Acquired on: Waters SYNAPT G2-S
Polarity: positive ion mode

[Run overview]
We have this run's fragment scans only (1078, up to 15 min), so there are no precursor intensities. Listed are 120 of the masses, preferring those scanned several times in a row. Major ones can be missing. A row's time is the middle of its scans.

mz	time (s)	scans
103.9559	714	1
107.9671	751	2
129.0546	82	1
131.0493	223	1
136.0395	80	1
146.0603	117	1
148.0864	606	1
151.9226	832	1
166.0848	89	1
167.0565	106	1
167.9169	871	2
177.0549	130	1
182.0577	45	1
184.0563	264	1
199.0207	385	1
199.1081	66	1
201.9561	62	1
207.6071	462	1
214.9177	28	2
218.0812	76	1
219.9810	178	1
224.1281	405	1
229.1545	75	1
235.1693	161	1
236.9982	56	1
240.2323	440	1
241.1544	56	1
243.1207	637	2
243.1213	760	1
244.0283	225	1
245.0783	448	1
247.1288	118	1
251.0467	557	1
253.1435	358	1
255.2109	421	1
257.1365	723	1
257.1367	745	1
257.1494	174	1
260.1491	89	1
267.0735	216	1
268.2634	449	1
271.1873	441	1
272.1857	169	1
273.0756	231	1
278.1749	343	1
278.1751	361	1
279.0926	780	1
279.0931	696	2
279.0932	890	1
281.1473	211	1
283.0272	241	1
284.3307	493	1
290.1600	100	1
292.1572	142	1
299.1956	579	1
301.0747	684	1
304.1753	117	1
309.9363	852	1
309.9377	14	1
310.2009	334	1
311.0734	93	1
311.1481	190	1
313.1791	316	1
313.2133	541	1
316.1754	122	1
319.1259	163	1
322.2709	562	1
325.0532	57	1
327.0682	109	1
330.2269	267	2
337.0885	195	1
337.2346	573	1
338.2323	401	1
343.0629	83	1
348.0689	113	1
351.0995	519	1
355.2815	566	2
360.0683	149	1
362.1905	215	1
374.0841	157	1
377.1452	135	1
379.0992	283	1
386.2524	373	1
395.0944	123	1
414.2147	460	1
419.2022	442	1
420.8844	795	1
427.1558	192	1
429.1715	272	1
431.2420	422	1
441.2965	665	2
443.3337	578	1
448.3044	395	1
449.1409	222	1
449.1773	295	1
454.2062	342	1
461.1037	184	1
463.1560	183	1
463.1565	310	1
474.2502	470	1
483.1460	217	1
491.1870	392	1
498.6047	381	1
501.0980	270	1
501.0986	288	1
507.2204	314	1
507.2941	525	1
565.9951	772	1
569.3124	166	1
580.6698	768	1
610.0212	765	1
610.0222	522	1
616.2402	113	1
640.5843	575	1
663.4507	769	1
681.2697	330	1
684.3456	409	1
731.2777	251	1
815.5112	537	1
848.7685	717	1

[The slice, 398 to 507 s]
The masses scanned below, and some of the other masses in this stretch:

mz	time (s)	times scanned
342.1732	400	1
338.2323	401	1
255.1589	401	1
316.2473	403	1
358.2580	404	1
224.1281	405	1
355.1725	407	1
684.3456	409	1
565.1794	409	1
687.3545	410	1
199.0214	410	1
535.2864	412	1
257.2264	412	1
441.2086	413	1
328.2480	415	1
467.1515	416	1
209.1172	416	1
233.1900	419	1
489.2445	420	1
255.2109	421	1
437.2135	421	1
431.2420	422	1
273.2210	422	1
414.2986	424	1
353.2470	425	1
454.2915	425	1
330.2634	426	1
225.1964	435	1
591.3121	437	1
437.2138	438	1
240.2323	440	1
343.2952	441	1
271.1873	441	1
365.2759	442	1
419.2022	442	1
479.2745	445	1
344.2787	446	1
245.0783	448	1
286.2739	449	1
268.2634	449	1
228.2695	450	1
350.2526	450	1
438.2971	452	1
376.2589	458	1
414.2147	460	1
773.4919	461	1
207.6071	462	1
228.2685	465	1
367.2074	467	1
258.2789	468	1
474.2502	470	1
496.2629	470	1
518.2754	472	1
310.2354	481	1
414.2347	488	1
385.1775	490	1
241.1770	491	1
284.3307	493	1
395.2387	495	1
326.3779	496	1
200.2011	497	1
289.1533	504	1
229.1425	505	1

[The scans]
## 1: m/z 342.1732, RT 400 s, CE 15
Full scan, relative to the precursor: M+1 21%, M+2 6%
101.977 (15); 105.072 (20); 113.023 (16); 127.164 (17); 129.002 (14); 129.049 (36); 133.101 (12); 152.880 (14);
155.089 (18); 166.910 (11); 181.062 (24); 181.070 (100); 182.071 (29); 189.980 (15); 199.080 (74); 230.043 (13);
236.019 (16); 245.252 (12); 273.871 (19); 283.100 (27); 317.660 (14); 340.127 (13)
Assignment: Tentative composition C17H28NO4S+. This scan alone may not settle the call.

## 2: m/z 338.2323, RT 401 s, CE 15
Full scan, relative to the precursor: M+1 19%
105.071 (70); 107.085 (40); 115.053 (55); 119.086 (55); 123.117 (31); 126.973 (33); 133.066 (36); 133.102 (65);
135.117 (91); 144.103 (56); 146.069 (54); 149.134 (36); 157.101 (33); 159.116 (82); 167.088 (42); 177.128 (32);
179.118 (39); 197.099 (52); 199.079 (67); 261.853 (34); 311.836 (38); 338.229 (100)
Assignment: Candidate ion formulas, none certain: C19H32NO4+, score 0.71. Under C19H32NO4+: fragments: 177.128 C12H17O+, 159.116 C12H15+, 157.101 C12H13+, 149.134 C11H17+, 135.117 C10H15+, 133.102 C10H13+, 133.066 C9H9O+, 123.117 C9H15+, 119.086 C9H11+, 115.053 C9H7+, 107.085 C8H11+, 105.071 C8H9+. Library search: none.

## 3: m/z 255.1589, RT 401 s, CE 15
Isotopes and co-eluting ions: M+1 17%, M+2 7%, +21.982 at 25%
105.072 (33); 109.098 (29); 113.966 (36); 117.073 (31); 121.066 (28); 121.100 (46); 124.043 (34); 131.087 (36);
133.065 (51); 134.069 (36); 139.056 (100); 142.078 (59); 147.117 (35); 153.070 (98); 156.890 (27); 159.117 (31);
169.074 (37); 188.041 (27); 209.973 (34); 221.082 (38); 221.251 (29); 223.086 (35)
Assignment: Tentative composition C14H23O4+. Much of the strong signal is not assigned to this ion.

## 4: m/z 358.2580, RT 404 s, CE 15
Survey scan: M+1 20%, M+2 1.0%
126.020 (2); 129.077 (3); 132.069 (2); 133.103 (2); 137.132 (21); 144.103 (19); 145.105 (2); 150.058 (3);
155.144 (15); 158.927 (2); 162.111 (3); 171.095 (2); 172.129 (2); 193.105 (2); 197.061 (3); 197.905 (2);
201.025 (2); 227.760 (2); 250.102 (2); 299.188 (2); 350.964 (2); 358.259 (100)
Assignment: Tentative composition C19H36NO5+.
Fragment ions:
- 358.259: C19H36NO5+ (precursor)
- 299.188: C16H27O5+ loss of C3H9N
- 155.144: C10H19O+
- 144.103: C7H14NO2+
- 137.132: C10H17+

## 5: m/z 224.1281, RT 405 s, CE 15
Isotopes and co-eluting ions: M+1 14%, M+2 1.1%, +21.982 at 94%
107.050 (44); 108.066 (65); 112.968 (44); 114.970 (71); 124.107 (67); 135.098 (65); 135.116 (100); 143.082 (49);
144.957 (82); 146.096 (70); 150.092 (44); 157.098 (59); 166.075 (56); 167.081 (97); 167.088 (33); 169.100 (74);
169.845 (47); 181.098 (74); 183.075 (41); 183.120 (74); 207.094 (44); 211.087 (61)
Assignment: Tentative composition C12H18NO3+. This scan alone may not settle the call. Much of the strong signal is not assigned to this ion.

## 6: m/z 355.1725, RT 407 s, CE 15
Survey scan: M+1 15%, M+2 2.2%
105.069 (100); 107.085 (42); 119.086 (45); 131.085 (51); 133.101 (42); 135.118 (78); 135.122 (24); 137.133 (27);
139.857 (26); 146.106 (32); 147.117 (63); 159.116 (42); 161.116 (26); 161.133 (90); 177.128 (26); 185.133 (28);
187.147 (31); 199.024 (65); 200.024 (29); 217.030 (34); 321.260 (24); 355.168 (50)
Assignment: Ion C16H28NaO7+, likely [M+Na]+ of C16H28O7; structure open. This scan alone may not settle the call.
Fragment ions:
- 185.133: C14H17+
- 177.128: C12H17O+
- 161.133: C12H17+
- 159.116: C12H15+
- 147.117: C11H15+
- 137.133: C10H17+
- 135.118: C10H15+
- 133.101: C10H13+
- 119.086: C9H11+
- 107.085: C8H11+
- 105.069: C8H9+
Possible structures for C16H28O7 [M+Na]+ (probability):
- CC1CCC(C(C)C)C(OC2OC(C(=O)O)C(O)C(O)C2O)C1, p=0.23
- none of these, p=0.77

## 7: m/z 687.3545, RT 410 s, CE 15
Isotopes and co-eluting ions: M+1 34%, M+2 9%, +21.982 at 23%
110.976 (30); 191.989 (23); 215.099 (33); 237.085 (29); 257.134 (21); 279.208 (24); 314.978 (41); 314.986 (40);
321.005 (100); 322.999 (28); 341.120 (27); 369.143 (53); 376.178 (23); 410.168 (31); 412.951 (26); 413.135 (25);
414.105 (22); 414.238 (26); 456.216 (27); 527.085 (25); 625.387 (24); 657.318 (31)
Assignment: Tentative composition C32H56NaO14+. This scan alone may not settle the call.

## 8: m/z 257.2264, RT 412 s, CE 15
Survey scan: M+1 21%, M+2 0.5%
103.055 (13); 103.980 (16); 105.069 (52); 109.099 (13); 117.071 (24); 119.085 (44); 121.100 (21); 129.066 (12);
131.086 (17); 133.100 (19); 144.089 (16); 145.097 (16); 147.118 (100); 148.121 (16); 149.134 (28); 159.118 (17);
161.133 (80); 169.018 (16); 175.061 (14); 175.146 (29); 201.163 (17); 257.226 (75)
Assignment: Tentative composition C19H29+.
Fragment ions:
- 257.226: C19H29+ (precursor)
- 201.163: C15H21+ loss of C4H8
- 161.133: C12H17+ loss of C7H12
- 159.118: C12H15+ loss of C7H14
- 149.134: C11H17+
- 147.118: C11H15+
- 133.100: C10H13+
- 131.086: C10H11+
- 121.100: C9H13+
- 119.085: C9H11+
- 117.071: C9H9+
- 105.069: C8H9+
- 103.055: C8H7+
Possible structures for C19H28 [M+H]+ (probability):
- CC12CCCCC1=CCC1C2=CCC2(C)CCCC12, p=0.14
- CC12CCCC=C1CCC1C2=CCC2(C)CCCC12, p=0.11
- CC12CCCC1C1=CC=C3CCCCC3(C)C1CC2, p=0.07
- CC12C=CCC1C1CCC3CC=CCC3(C)C1CC2, p=0.07
- none of these, p=0.61

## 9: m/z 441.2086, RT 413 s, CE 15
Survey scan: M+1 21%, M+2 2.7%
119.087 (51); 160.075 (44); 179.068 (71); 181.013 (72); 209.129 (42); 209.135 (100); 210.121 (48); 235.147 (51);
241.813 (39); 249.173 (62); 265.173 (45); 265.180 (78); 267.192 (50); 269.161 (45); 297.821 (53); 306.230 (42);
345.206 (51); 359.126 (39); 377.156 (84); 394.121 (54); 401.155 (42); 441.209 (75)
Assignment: Ion formula C20H34NaO9+; adduct and structure open. This scan alone may not settle the call.

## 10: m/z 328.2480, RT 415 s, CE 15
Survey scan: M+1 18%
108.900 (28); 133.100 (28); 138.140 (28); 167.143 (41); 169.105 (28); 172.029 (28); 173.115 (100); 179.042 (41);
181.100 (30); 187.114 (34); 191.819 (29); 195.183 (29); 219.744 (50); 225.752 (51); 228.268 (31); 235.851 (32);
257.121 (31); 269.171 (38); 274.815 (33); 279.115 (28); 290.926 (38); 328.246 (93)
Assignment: Ion formula C18H34NO4+; adduct and structure open. This scan alone may not settle the call. Much of the strong signal is not assigned to this ion.

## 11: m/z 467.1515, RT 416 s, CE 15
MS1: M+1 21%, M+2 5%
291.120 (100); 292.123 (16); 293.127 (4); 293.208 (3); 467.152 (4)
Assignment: Tentative composition C20H28NaO11+.
Fragment ions:
- 467.152: C20H28NaO11+ (precursor)
- 291.120: C14H20NaO5+

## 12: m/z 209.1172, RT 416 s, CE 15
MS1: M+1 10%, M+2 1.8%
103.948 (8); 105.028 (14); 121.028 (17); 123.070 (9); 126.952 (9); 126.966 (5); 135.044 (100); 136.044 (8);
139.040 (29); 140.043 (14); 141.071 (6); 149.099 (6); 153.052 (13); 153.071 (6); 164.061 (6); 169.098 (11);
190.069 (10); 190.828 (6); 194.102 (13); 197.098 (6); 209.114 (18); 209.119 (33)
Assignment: Tentative composition C12H17O3+.
Fragment ions:
- 209.119: C12H17O3+ (precursor)
- 141.071: C11H9+
- 139.040: C7H7O3+ loss of C5H10
- 135.044: C8H7O2+ loss of C4H10O
- 121.028: C7H5O2+ loss of C5H12O
Possible structures for C12H16O3 [M+H]+ (probability):
- n-butyl 4-(hydroxymethyl)benzoate, CCCCOC(=O)c1ccc(CO)cc1, p=0.15
- tert-butyl 2-methoxybenzoate, COc1ccccc1C(=O)OC(C)(C)C, p=0.05
- none of these, p=0.80

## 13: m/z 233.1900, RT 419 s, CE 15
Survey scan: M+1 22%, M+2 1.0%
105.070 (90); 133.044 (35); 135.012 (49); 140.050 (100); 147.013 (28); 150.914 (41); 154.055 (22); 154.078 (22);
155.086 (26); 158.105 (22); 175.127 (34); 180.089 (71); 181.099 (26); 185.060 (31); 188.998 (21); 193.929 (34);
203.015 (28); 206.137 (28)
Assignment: By mass alone: 105.070 C8H9+. No confident formula. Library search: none.

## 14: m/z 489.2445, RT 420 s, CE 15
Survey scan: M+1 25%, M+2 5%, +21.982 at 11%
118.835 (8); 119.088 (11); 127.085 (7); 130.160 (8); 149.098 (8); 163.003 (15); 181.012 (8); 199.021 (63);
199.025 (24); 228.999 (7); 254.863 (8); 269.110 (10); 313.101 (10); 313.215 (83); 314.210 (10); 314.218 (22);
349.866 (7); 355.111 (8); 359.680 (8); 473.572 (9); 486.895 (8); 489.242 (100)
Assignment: Tentative composition C25H38NaO8+.
Fragment ions:
- 489.242: C25H38NaO8+ (precursor)
- 313.215: C19H30NaO2+
- 228.999: C8H5O8+
- 199.025: C8H7O6+
- 199.021: C6H8NaO6+
Possible structures for C25H38O8 [M+Na]+ (probability):
- Androsterone glucuronide, CC12CCC3C(CCC4CC(OC5OC(C(=O)O)C(O)C(O)C5O)CCC43C)C1CCC2=O, p=0.25
- none of these, p=0.75

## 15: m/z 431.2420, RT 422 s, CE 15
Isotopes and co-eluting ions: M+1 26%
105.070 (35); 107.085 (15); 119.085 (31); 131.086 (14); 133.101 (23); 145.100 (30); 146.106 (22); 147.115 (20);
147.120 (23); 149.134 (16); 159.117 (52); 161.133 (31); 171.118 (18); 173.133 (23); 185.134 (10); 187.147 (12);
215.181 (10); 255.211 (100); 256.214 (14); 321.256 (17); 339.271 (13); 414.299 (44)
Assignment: Tentative composition C25H35O6+.
Fragment ions:
- 255.211: C19H27+
- 215.181: C16H23+
- 187.147: C14H19+
- 185.134: C14H17+
- 173.133: C13H17+
- 171.118: C13H15+
- 161.133: C12H17+
- 159.117: C12H15+
- 149.134: C11H17+
- 145.100: C11H13+
- 133.101: C10H13+
- 131.086: C10H11+
- 119.085: C9H11+
- 107.085: C8H11+
- 105.070: C8H9+

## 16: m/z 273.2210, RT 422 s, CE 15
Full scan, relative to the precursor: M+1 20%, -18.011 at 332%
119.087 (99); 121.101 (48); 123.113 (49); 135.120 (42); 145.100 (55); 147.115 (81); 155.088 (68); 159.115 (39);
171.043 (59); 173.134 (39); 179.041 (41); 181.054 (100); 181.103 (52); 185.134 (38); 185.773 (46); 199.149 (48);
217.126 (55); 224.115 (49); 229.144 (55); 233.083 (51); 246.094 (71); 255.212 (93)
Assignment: Tentative composition C19H29O+. Much of the strong signal is not assigned to this ion.

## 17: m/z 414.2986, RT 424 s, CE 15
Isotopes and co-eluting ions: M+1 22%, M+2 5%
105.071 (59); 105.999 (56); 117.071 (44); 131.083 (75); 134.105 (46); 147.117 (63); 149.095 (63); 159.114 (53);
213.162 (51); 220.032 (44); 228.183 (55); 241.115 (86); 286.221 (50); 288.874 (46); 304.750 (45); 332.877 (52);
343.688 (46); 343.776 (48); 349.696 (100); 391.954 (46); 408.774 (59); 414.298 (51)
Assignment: Ion formula C26H40NO3+; adduct and structure open. This scan alone may not settle the call. Much of the strong signal is not assigned to this ion.

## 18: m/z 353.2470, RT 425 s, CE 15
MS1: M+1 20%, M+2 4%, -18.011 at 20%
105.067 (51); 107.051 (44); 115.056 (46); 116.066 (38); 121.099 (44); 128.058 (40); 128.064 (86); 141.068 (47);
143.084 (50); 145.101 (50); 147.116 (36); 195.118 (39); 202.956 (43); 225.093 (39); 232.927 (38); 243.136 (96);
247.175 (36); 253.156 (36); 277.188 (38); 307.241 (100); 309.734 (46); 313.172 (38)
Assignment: Ion formula C24H33O2+; adduct and structure open. This scan alone may not settle the call. Much of the strong signal is not assigned to this ion.

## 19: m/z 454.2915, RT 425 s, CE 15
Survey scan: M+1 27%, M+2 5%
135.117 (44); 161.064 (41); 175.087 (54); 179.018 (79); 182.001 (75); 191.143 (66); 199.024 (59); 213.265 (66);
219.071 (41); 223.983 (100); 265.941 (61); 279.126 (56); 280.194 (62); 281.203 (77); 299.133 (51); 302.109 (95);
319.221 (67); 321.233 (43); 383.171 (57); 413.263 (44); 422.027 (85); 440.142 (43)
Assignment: Ion formula C26H41NNaO4+; adduct and structure open. This ion alone may not settle the call. Much of the strong signal is not assigned to this ion.

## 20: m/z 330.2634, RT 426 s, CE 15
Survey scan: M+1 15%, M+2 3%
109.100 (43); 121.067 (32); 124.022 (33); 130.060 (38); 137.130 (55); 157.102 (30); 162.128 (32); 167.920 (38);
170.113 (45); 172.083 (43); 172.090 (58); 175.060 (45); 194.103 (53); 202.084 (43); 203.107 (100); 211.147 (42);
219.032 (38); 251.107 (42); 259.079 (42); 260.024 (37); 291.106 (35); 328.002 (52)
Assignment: Tentative composition C18H36NO4+. Much of the strong signal is not assigned to this ion.

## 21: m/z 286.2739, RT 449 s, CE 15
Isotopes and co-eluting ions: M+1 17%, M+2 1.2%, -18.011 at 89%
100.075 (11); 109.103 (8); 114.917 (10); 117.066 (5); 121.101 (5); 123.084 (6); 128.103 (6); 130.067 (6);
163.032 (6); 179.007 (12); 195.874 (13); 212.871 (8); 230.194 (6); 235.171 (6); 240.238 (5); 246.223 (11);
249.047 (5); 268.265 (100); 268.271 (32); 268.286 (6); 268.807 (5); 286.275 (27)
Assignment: Ion formula C17H36NO2+; adduct and structure open.
Fragment ions:
- 286.275: C17H36NO2+ (precursor)
- 268.265: C17H34NO+ loss of H2O
- 121.101: C9H13+
- 100.075: C5H10NO+

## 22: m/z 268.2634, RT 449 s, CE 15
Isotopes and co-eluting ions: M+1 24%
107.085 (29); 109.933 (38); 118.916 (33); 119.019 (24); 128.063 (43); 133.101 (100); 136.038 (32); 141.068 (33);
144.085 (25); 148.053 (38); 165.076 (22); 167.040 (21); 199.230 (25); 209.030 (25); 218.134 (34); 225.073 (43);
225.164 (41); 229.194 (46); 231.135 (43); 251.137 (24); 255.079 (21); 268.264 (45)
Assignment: Tentative composition C17H34NO+. This ion alone may not settle the call. Much of the strong signal is not assigned to this ion.

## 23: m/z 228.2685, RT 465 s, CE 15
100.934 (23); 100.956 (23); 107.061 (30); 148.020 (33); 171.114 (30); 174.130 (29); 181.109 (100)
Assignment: Tentative composition C15H34N+. Much of the strong signal is not assigned to this ion. The spectrum may be mixed.

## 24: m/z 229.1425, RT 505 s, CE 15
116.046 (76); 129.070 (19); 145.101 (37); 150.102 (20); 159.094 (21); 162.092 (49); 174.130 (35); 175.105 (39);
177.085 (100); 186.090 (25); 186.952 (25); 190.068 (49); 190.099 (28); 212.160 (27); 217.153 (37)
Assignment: No confident formula. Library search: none. The spectrum may be mixed.

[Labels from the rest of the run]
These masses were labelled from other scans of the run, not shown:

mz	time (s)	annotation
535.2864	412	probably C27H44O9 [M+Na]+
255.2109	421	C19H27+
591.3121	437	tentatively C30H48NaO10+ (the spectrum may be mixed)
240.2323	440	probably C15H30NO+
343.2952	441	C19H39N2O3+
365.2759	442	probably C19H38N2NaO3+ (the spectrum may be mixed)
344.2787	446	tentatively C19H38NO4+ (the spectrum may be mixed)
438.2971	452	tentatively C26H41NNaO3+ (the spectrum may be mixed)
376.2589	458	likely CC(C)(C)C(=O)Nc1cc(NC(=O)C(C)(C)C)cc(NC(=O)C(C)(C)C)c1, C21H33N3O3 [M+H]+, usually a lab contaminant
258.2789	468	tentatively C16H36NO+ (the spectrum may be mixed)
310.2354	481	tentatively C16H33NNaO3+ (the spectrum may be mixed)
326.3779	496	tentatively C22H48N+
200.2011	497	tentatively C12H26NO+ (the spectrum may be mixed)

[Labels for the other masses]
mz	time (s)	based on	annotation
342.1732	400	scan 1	tentatively C17H28NO4S+
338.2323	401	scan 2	unlabelled
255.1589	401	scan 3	tentatively C14H23O4+ (the spectrum may be mixed)
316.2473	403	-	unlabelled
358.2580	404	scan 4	tentatively C19H36NO5+
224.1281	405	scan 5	tentatively C12H18NO3+ (the spectrum may be mixed)
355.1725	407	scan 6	probably C16H28O7 [M+Na]+
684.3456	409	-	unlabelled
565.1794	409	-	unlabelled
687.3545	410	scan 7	tentatively C32H56NaO14+
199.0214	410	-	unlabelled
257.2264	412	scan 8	tentatively C19H29+
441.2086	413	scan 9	probably C20H34NaO9+
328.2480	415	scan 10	probably C18H34NO4+ (the spectrum may be mixed)
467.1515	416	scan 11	tentatively C20H28NaO11+
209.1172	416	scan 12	tentatively C12H17O3+
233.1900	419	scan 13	unlabelled
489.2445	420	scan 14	tentatively C25H38NaO8+
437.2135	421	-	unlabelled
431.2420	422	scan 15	tentatively C25H35O6+
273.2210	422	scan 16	tentatively C19H29O+ (the spectrum may be mixed)
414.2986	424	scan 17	probably C26H40NO3+ (the spectrum may be mixed)
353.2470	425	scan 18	probably C24H33O2+ (the spectrum may be mixed)
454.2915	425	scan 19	probably C26H41NNaO4+ (the spectrum may be mixed)
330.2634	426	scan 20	tentatively C18H36NO4+ (the spectrum may be mixed)
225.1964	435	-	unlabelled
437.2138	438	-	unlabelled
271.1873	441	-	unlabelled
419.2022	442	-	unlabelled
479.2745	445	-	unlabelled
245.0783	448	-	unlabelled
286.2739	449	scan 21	C17H36NO2+
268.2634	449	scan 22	tentatively C17H34NO+ (the spectrum may be mixed)
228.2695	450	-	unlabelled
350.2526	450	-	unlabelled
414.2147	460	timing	probably [M+K]+ of the molecule that gives 376.2589 (C21H33N3O3), usually a lab contaminant
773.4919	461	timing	probably [2M+Na]+ of the molecule that gives 376.2589 (C21H33N3O3), usually a lab contaminant
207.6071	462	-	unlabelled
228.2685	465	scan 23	tentatively C15H34N+ (the spectrum may be mixed)
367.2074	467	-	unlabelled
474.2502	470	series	probably an ethoxylated polymer, one of a series with steps of C2H4O
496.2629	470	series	probably an ethoxylated polymer, one of a series with steps of C2H4O
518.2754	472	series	probably an ethoxylated polymer, one of a series with steps of C2H4O
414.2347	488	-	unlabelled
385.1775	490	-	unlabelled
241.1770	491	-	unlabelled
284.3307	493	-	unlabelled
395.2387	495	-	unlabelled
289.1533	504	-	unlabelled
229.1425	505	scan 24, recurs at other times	unlabelled (perhaps background, or a peak's tail)

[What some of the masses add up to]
- At 458 s, 3 masses probably come from one molecule, likely CC(C)(C)C(=O)Nc1cc(NC(=O)C(C)(C)C)cc(NC(=O)C(C)(C)C)c1 (C21H33N3O3), usually a lab contaminant: 376.2589 [M+H]+, 414.2147 [M+K]+ and 773.4919 [2M+Na]+.